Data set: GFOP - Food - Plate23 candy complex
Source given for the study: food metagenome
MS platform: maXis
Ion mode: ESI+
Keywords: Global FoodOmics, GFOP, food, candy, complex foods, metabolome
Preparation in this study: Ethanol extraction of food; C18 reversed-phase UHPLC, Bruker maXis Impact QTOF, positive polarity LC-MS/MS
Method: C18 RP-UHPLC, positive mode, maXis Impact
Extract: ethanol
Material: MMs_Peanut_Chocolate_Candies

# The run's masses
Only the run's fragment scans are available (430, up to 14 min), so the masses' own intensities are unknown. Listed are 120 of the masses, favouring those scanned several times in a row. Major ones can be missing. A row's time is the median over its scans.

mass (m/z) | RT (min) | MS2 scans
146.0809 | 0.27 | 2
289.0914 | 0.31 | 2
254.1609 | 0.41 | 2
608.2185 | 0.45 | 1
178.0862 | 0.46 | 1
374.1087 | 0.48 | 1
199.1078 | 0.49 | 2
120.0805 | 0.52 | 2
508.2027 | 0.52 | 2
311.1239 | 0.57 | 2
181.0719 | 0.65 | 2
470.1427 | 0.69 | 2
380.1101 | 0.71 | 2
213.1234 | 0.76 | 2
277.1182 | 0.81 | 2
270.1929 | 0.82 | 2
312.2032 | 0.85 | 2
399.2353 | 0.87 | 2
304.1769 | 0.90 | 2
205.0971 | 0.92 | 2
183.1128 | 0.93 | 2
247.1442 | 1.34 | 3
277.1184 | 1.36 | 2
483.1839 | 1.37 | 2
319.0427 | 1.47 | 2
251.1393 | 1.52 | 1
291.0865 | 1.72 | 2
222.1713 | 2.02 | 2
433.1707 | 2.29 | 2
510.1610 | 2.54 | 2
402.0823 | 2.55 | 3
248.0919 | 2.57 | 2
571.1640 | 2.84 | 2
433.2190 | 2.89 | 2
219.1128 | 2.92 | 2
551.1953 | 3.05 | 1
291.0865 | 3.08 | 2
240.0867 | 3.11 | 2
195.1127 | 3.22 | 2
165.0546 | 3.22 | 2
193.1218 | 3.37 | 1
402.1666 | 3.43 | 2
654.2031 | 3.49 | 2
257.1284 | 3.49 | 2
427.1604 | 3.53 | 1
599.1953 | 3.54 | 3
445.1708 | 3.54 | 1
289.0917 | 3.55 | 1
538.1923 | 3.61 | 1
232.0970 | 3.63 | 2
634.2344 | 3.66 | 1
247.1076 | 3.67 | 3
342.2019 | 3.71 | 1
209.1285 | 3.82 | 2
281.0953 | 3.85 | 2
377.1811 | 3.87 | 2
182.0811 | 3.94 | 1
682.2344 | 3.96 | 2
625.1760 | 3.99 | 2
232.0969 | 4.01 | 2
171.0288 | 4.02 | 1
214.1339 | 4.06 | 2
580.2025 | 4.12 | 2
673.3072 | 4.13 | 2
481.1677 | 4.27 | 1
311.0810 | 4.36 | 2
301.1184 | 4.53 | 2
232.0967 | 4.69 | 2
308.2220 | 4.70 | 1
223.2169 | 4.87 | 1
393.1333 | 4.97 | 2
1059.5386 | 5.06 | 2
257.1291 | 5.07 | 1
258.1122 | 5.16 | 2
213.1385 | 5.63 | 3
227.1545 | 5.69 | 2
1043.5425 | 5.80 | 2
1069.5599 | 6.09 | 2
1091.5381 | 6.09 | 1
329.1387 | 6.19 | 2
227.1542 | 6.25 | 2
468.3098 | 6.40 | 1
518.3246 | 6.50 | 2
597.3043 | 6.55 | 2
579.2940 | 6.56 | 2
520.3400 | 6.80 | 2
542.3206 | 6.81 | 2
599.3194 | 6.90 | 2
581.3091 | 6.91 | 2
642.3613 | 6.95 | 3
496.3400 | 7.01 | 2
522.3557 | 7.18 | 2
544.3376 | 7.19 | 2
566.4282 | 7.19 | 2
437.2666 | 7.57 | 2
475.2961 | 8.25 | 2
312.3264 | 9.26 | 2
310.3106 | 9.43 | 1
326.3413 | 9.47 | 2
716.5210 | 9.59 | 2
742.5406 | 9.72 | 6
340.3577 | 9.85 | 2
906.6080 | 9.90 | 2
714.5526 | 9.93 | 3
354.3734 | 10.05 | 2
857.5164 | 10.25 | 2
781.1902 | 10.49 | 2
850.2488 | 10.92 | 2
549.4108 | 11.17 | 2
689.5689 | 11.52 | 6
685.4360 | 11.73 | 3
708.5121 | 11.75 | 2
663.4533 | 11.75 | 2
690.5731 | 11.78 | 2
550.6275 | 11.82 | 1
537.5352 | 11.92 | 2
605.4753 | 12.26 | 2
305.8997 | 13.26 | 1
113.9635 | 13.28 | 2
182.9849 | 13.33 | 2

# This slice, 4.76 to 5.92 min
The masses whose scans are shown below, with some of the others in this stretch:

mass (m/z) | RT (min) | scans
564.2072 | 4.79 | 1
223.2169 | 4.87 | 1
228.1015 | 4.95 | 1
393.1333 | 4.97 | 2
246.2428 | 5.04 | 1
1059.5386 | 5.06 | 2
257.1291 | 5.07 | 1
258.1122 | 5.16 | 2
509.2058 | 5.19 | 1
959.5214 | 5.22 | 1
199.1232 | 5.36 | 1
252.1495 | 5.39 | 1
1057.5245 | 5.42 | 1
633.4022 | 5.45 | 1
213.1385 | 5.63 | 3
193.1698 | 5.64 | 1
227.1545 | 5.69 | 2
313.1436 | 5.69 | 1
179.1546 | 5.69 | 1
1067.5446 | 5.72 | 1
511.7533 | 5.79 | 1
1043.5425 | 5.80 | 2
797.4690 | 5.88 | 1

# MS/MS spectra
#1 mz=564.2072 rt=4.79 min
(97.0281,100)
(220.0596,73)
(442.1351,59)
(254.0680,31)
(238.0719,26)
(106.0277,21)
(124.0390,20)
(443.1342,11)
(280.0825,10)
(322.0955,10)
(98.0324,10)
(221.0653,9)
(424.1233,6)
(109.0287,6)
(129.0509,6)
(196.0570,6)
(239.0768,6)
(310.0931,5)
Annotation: Best ion formula, uncertain: C27H34NO12+.
Fragment ions: 97.0281 = C5H5O2+; 106.0277 = C6H4NO+; 109.0287 = C6H5O2+; 124.0390 = C6H6NO2+; 220.0596 = C11H10NO4+; 424.1233 = C19H22NO10+; 442.1351 = C19H24NO11+; 443.1342 = C23H23O9+

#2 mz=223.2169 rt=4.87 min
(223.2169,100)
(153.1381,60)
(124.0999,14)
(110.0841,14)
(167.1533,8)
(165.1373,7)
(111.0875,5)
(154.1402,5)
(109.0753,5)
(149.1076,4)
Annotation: C14H27N2+; most likely C14H26N2 as [M+H]+. No structure assigned.
Fragment ions: 109.0753 = C6H9N2+; 153.1381 = C9H17N2+ loss of C5H10; 167.1533 = C10H19N2+ loss of C4H8; 223.2169 = C14H27N2+ (precursor)

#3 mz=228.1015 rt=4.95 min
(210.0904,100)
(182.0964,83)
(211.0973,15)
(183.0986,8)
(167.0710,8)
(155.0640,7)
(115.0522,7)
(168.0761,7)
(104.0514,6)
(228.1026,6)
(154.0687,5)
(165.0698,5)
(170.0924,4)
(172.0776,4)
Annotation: Best ion formula, uncertain: C14H14NO2+. The call may need more than this one scan.
Fragment ions: 165.0698 = C13H9+ loss of CH5NO2; 182.0964 = C13H12N+ loss of CH2O2; 210.0904 = C14H12NO+ loss of H2O; 228.1026 = C14H14NO2+ (precursor)

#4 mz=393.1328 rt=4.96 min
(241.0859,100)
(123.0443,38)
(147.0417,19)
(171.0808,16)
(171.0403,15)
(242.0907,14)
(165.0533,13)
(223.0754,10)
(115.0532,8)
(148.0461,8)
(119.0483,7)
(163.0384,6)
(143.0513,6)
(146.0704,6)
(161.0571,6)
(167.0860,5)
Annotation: C23H21O6+; most likely C23H20O6 as [M+H]+. No structure assigned.
Possible structures for C23H20O6 [M+H]+ (probability): Oc1ccc(C2Oc3c(C=Cc4ccccc4)c(O)cc(O)c3CC2O)cc1O (in silico), p=17%; none of these, p=83%
Fragment ions: 115.0532 = C9H7+; 119.0483 = C8H7O+; 123.0443 = C7H7O2+; 163.0384 = C9H7O3+; 165.0533 = C9H9O3+; 167.0860 = C13H11+; 171.0808 = C12H11O+; 223.0754 = C15H11O2+; 241.0859 = C15H13O3+

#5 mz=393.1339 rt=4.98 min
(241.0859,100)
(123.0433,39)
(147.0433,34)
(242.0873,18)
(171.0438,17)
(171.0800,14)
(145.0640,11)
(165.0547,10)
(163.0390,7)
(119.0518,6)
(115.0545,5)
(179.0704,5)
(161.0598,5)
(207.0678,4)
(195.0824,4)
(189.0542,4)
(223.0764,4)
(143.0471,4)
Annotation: C23H21O6+; most likely C23H20O6 as [M+H]+. No structure assigned.
Possible structures for C23H20O6 [M+H]+ (probability): Oc1ccc(C2Oc3c(C=Cc4ccccc4)c(O)cc(O)c3CC2O)cc1O (in silico), p=17%; none of these, p=83%
Fragment ions: 115.0545 = C9H7+; 123.0433 = C7H7O2+; 145.0640 = C10H9O+; 147.0433 = C9H7O2+; 161.0598 = C10H9O2+; 163.0390 = C9H7O3+; 165.0547 = C9H9O3+; 171.0438 = C11H7O2+; 171.0800 = C12H11O+; 179.0704 = C10H11O3+; 189.0542 = C11H9O3+; 241.0859 = C15H13O3+

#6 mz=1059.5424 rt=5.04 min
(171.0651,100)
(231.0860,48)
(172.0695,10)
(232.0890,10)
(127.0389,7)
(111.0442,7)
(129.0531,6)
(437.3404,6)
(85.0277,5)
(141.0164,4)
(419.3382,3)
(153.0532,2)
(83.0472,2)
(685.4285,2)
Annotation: Composition C52H83O22+; not identified further.
Fragment ions: 85.0277 = C4H5O2+; 111.0442 = C6H7O2+; 127.0389 = C6H7O3+; 171.0651 = C8H11O4+; 231.0860 = C10H15O6+; 437.3404 = C30H45O2+

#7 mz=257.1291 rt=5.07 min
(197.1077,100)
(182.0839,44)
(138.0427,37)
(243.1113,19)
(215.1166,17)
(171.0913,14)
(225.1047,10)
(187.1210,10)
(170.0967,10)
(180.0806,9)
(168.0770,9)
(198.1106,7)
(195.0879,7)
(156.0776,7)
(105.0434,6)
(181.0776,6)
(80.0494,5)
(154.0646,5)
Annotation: Composition C15H17N2O2+; not identified further.
Fragment ions: 80.0494 = C5H6N+; 138.0427 = C6H6N2O2+•; 154.0646 = C11H8N+; 170.0967 = C12H12N+ loss of C3H5NO2; 171.0913 = C11H11N2+ loss of C4H6O2; 180.0806 = C13H10N+ loss of C2H7NO2; 182.0839 = C12H10N2+•; 197.1077 = C13H13N2+ loss of C2H4O2; 215.1166 = C13H15N2O+ loss of C2H2O; 243.1113 = C14H15N2O2+ loss of CH2

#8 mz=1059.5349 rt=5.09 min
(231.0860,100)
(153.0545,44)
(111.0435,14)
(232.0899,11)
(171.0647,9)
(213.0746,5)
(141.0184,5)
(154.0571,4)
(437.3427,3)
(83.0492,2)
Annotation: Composition C52H83O22+; not identified further. Likely class: Prenol lipids.
Fragment ions: 111.0435 = C6H7O2+; 141.0184 = C6H5O4+; 153.0545 = C8H9O3+; 171.0647 = C8H11O4+; 213.0746 = C10H13O5+; 231.0860 = C10H15O6+

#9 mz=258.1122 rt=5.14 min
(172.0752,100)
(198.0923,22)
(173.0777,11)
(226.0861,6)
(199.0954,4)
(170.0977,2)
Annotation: Ranked ion formulas (unconfirmed): C15H16NO3+, score 0.70. Top candidate: [M+H]+ of C15H15NO3. If C15H16NO3+: fragment formulas: 226.0861 C14H12NO2+, 172.0752 C11H10NO+.

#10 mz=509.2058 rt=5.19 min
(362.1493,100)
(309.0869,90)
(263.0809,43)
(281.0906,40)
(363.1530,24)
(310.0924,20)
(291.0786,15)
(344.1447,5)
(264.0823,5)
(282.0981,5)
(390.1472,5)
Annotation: C26H29N4O7+; most likely C26H28N4O7 as [M+H]+. No structure assigned.
Possible structures for C26H28N4O7 [M+H]+ (probability): CC(C)C(NC(=O)CN1C(=O)c2ccccc2N2C(=O)c3ccccc3C12)C(=O)NC(C(=O)O)C(C)O (in silico), p=11%; CC(C)C(NC(=O)c1cc2c([nH]c3ccccc32)c(-c2ccc(CO)o2)n1)C(=O)NC(C(=O)O)C(C)O (in silico), p=3%; none of these, p=86%
Fragment ions: 263.0809 = C16H11N2O2+; 281.0906 = C16H13N2O3+; 309.0869 = C17H13N2O4+; 344.1447 = C14H22N3O7+; 362.1493 = C21H20N3O3+

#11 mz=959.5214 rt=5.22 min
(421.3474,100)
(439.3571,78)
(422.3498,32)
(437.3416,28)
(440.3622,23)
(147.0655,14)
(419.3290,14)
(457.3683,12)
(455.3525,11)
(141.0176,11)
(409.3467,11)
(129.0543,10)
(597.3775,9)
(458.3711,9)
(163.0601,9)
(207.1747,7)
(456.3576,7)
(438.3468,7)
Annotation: Tentatively CC1OC(OC2C(OC3C(OC4CCC5(C)C(CCC6(C)C5CC=C5C7CC(C)(CO)CC(O)C7(C)CCC56C)C4(C)CO)OC(C(=O)O)C(O)C3O)OC(CO)C(O)C2O)C(O)C(O)C1O or a related isomer (C48H78O19, [M+H]+).
Possible structures for C48H78O19 [M+H]+ (probability): CC1OC(OC2C(OC3C(OC4CCC5(C)C(CCC6(C)C5CC=C5C7CC(C)(CO)CC(O)C7(C)CCC56C)C4(C)CO)OC(C(=O)O)C(O)C3O)OC(CO)C(O)C2O)C(O)C(O)C1O, p=15%; soyasaponin A3, CC1OC(OC2C(OC3C(OC4CCC5(C)C(CCC6(C)C5CC=C5C7CC(C)(C)C(O)C(O)C7(C)CCC56C)C4(C)CO)OC(C(=O)O)C(O)C3O)OC(CO)C(O)C2O)C(O)C(O)C1O, p=12%; none of these, p=73%
Fragment ions: 129.0543 = C6H9O3+; 141.0176 = C6H5O4+; 147.0655 = C6H11O4+; 163.0601 = C6H11O5+; 207.1747 = C14H23O+; 409.3467 = C29H45O+; 419.3290 = C30H43O+; 421.3474 = C30H45O+; 437.3416 = C30H45O2+; 439.3571 = C30H47O2+; 455.3525 = C30H47O3+; 457.3683 = C30H49O3+; 597.3775 = C36H53O7+

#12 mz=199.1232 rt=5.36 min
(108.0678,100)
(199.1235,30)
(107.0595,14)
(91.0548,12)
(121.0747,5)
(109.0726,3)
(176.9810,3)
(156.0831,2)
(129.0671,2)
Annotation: C13H15N2+; most likely C13H14N2 as [M+H]+. No structure assigned.
Fragment ions: 91.0548 = C7H7+; 107.0595 = C6H7N2+ loss of C7H8; 108.0678 = C6H8N2+•; 199.1235 = C13H15N2+ (precursor)

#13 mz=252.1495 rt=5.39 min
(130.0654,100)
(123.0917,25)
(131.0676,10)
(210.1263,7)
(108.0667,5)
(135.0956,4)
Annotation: C16H18N3+; most likely C16H17N3 as [M+H]+. No structure assigned. Likely class: Indoles and derivatives.
Fragment ions: 123.0917 = C7H11N2+; 130.0654 = C9H8N+

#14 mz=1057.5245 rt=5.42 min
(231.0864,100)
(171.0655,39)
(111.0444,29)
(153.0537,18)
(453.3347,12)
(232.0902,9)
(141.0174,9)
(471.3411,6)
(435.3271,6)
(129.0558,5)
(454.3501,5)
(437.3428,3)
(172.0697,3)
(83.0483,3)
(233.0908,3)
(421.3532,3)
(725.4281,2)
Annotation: Composition C52H81O22+; not identified further.
Fragment ions: 111.0444 = C6H7O2+; 141.0174 = C6H5O4+; 153.0537 = C8H9O3+; 171.0655 = C8H11O4+; 231.0864 = C10H15O6+; 453.3347 = C30H45O3+

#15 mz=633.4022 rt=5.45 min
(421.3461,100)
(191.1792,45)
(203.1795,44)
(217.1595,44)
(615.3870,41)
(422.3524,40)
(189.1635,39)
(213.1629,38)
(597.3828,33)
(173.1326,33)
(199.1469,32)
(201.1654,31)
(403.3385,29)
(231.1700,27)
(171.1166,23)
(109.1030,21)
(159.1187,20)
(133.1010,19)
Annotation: C36H57O9+; most likely C36H56O9 as [M+H]+. No structure assigned.
Fragment ions: 133.1010 = C10H13+; 171.1166 = C13H15+; 173.1326 = C13H17+; 189.1635 = C14H21+; 191.1792 = C14H23+; 199.1469 = C15H19+; 203.1795 = C15H23+; 213.1629 = C16H21+; 421.3461 = C30H45O+; 615.3870 = C36H55O8+ loss of H2O

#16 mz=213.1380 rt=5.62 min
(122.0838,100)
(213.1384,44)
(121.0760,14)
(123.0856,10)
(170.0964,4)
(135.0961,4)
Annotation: C14H17N2+; most likely C14H16N2 as [M+H]+. No structure assigned.
Possible structures for C14H16N2 [M+H]+ (probability): 3,5-dimethyl-2-(2-phenylethyl)pyrazine, Cc1cnc(CCc2ccccc2)c(C)n1, p=9%; 2,5-dimethyl-3-(2-phenylethyl)pyrazine, Cc1cnc(C)c(CCc2ccccc2)n1 (in silico), p=3%; none of these, p=88%
Fragment ions: 121.0760 = C7H9N2+ loss of C7H8; 122.0838 = C7H10N2+•; 170.0964 = C12H12N+ loss of C2H5N; 213.1384 = C14H17N2+ (precursor)

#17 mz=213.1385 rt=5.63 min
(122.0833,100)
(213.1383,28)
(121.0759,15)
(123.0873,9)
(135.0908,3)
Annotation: C14H17N2+; most likely C14H16N2 as [M+H]+. No structure assigned.
Possible structures for C14H16N2 [M+H]+ (probability): 3,5-dimethyl-2-(2-phenylethyl)pyrazine, Cc1cnc(CCc2ccccc2)c(C)n1, p=9%; 2,5-dimethyl-3-(2-phenylethyl)pyrazine, Cc1cnc(C)c(CCc2ccccc2)n1 (in silico), p=3%; none of these, p=88%
Fragment ions: 121.0759 = C7H9N2+ loss of C7H8; 122.0833 = C7H10N2+•; 213.1383 = C14H17N2+ (precursor)

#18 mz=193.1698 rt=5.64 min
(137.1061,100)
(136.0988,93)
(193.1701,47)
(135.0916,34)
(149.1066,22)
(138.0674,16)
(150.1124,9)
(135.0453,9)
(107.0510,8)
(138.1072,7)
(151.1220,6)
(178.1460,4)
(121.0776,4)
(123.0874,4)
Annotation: Best ion formula, uncertain: C12H21N2+. The call may need more than this one scan.
Possible structures for C12H20N2 [M+H]+ (probability): Pyrazine, trimethyl(3-methylbutyl)-, Cc1nc(C)c(CCC(C)C)nc1C, p=35%; 2,3,5-Trimethyl-6-(2-methylbutyl)pyrazine, CCC(C)Cc1nc(C)c(C)nc1C, p=11%; none of these, p=54%
Fragment ions: 135.0916 = C8H11N2+ loss of C4H10; 136.0988 = C8H12N2+•; 137.1061 = C8H13N2+ loss of C4H8; 149.1066 = C9H13N2+ loss of C3H8; 151.1220 = C9H15N2+ loss of C3H6; 193.1701 = C12H21N2+ (precursor)

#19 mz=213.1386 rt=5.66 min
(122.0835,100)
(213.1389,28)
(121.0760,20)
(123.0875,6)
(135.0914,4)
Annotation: C14H17N2+; most likely C14H16N2 as [M+H]+. No structure assigned.
Possible structures for C14H16N2 [M+H]+ (probability): 3,5-dimethyl-2-(2-phenylethyl)pyrazine, Cc1cnc(CCc2ccccc2)c(C)n1, p=9%; 2,5-dimethyl-3-(2-phenylethyl)pyrazine, Cc1cnc(C)c(CCc2ccccc2)n1 (in silico), p=3%; none of these, p=88%
Fragment ions: 121.0760 = C7H9N2+ loss of C7H8; 122.0835 = C7H10N2+•; 213.1389 = C14H17N2+ (precursor)

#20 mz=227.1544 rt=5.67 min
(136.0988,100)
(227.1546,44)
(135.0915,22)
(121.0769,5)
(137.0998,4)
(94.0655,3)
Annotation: C15H19N2+; most likely C15H18N2 as [M+H]+. No structure assigned.
Possible structures for C15H18N2 [M+H]+ (probability): 2,3,5-trimethyl-6-(2-phenylethyl)pyrazine, Cc1nc(C)c(CCc2ccccc2)nc1C, p=19%; none of these, p=81%
Fragment ions: 135.0915 = C8H11N2+ loss of C7H8; 136.0988 = C8H12N2+•; 227.1546 = C15H19N2+ (precursor)

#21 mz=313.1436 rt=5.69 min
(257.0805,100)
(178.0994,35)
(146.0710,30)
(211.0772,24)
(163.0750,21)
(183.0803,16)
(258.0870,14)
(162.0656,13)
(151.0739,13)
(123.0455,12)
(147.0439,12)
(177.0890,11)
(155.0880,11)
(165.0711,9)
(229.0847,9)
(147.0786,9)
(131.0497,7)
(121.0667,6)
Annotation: Precursor loses C4H8 to 257.0805. Small ions: 146.0710 C8H8N3+.

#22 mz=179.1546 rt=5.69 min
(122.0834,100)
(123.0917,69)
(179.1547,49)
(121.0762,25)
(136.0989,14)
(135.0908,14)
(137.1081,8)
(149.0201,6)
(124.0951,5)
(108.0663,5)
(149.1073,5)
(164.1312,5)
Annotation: C11H19N2+; most likely C11H18N2 as [M+H]+. No structure assigned.
Possible structures for C11H18N2 [M+H]+ (probability): Cc1cnc(C)c(CCC(C)C)n1, p=48%; 3,5-dimethyl-2-(3-methylbutyl)pyrazine, Cc1cnc(CCC(C)C)c(C)n1, p=12%; 5-Isopentyl-2,3-dimethylpyrazine, Cc1ncc(CCC(C)C)nc1C, p=4%; none of these, p=36%
Fragment ions: 121.0762 = C7H9N2+ loss of C4H10; 122.0834 = C7H10N2+•; 123.0917 = C7H11N2+ loss of C4H8; 135.0908 = C8H11N2+ loss of C3H8; 136.0989 = C8H12N2+•; 149.1073 = C9H13N2+ loss of C2H6; 179.1547 = C11H19N2+ (precursor)

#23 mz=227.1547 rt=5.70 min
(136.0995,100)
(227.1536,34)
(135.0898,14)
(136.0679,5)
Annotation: C15H19N2+; most likely C15H18N2 as [M+H]+. No structure assigned.
Fragment ions: 136.0995 = C8H12N2+•; 227.1536 = C15H19N2+ (precursor)

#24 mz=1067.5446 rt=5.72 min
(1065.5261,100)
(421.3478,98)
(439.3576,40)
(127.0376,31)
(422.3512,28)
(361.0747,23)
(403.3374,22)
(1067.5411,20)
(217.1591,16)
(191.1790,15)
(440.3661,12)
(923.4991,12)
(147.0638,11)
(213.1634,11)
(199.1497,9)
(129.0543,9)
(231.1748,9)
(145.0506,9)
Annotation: Small ions: 145.0506 C7H5N4+, 129.0543 C6H9O3+.

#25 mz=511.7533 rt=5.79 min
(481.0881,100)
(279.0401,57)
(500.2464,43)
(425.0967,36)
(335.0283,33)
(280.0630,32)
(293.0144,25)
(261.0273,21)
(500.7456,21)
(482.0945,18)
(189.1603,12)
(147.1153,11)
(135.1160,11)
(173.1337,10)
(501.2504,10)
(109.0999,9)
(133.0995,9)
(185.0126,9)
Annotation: Small ions: 135.1160 C10H15+.

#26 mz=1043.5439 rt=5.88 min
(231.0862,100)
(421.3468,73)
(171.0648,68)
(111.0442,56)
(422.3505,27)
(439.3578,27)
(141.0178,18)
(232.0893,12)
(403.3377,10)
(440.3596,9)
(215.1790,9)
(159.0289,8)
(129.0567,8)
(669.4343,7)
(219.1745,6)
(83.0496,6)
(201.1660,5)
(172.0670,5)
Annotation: C52H83O21+; most likely C52H82O21 as [M+H]+. No structure assigned. Likely class: Prenol lipids.
Fragment ions: 83.0496 = C5H7O+; 111.0442 = C6H7O2+; 141.0178 = C6H5O4+; 159.0289 = C6H7O5+; 171.0648 = C8H11O4+; 215.1790 = C16H23+; 219.1745 = C15H23O+; 231.0862 = C10H15O6+; 421.3468 = C30H45O+; 439.3578 = C30H47O2+; 669.4343 = C40H61O8+

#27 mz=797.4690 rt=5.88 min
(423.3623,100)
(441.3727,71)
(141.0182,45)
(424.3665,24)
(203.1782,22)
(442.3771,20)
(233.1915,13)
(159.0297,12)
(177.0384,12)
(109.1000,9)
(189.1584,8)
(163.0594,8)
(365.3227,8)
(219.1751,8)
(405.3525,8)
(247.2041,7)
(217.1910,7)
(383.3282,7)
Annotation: Tentatively Soyasaponin III, CC1(C)CC(O)C2(C)CCC3(C)C(=CCC4C5(C)CCC(OC6OC(C(=O)O)C(O)C(O)C6OC6OC(CO)C(O)C(O)C6O)C(C)(CO)C5CCC43C)C2C1 or a related isomer (C42H68O14, [M+H]+). Likely class: Prenol lipids.
Fragment ions: 109.1000 = C8H13+; 141.0182 = C6H5O4+; 163.0594 = C6H11O5+; 177.0384 = C6H9O6+; 203.1782 = C15H23+; 247.2041 = C17H27O+; 405.3525 = C30H45+; 423.3623 = C30H47O+; 441.3727 = C30H49O2+

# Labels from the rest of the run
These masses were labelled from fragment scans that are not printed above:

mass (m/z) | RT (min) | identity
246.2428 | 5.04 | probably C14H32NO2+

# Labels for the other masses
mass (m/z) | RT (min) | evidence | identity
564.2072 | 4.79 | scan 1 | tentatively C27H34NO12+
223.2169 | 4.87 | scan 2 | probably C14H26N2 [M+H]+
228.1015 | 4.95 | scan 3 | tentatively C14H14NO2+
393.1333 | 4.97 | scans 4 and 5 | probably C23H20O6 [M+H]+
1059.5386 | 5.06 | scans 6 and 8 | C52H83O22+
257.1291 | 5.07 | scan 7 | C15H17N2O2+
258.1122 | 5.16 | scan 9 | unassigned
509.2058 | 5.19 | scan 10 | probably C26H28N4O7 [M+H]+
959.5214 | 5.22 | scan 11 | tentatively CC1OC(OC2C(OC3C(OC4CCC5(C)C(CCC6(C)C5CC=C5C7CC(C)(CO)CC(O)C7(C)CCC56C)C4(C)CO)OC(C(=O)O)C(O)C3O)OC(CO)C(O)C2O)C(O)C(O)C1O or an isomer, C48H78O19 [M+H]+
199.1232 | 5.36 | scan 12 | probably C13H14N2 [M+H]+
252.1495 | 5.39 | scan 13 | probably C16H17N3 [M+H]+
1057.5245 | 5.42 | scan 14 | C52H81O22+
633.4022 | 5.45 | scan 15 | probably C36H56O9 [M+H]+
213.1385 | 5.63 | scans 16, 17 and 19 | probably C14H16N2 [M+H]+
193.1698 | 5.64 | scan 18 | tentatively C12H21N2+
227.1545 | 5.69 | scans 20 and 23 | probably C15H18N2 [M+H]+
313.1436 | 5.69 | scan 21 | unassigned
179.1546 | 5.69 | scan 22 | probably C11H18N2 [M+H]+
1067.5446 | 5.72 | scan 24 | unassigned
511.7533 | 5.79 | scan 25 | unassigned
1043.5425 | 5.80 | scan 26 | probably C52H82O21 [M+H]+
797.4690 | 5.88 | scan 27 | tentatively Soyasaponin III or an isomer, C42H68O14 [M+H]+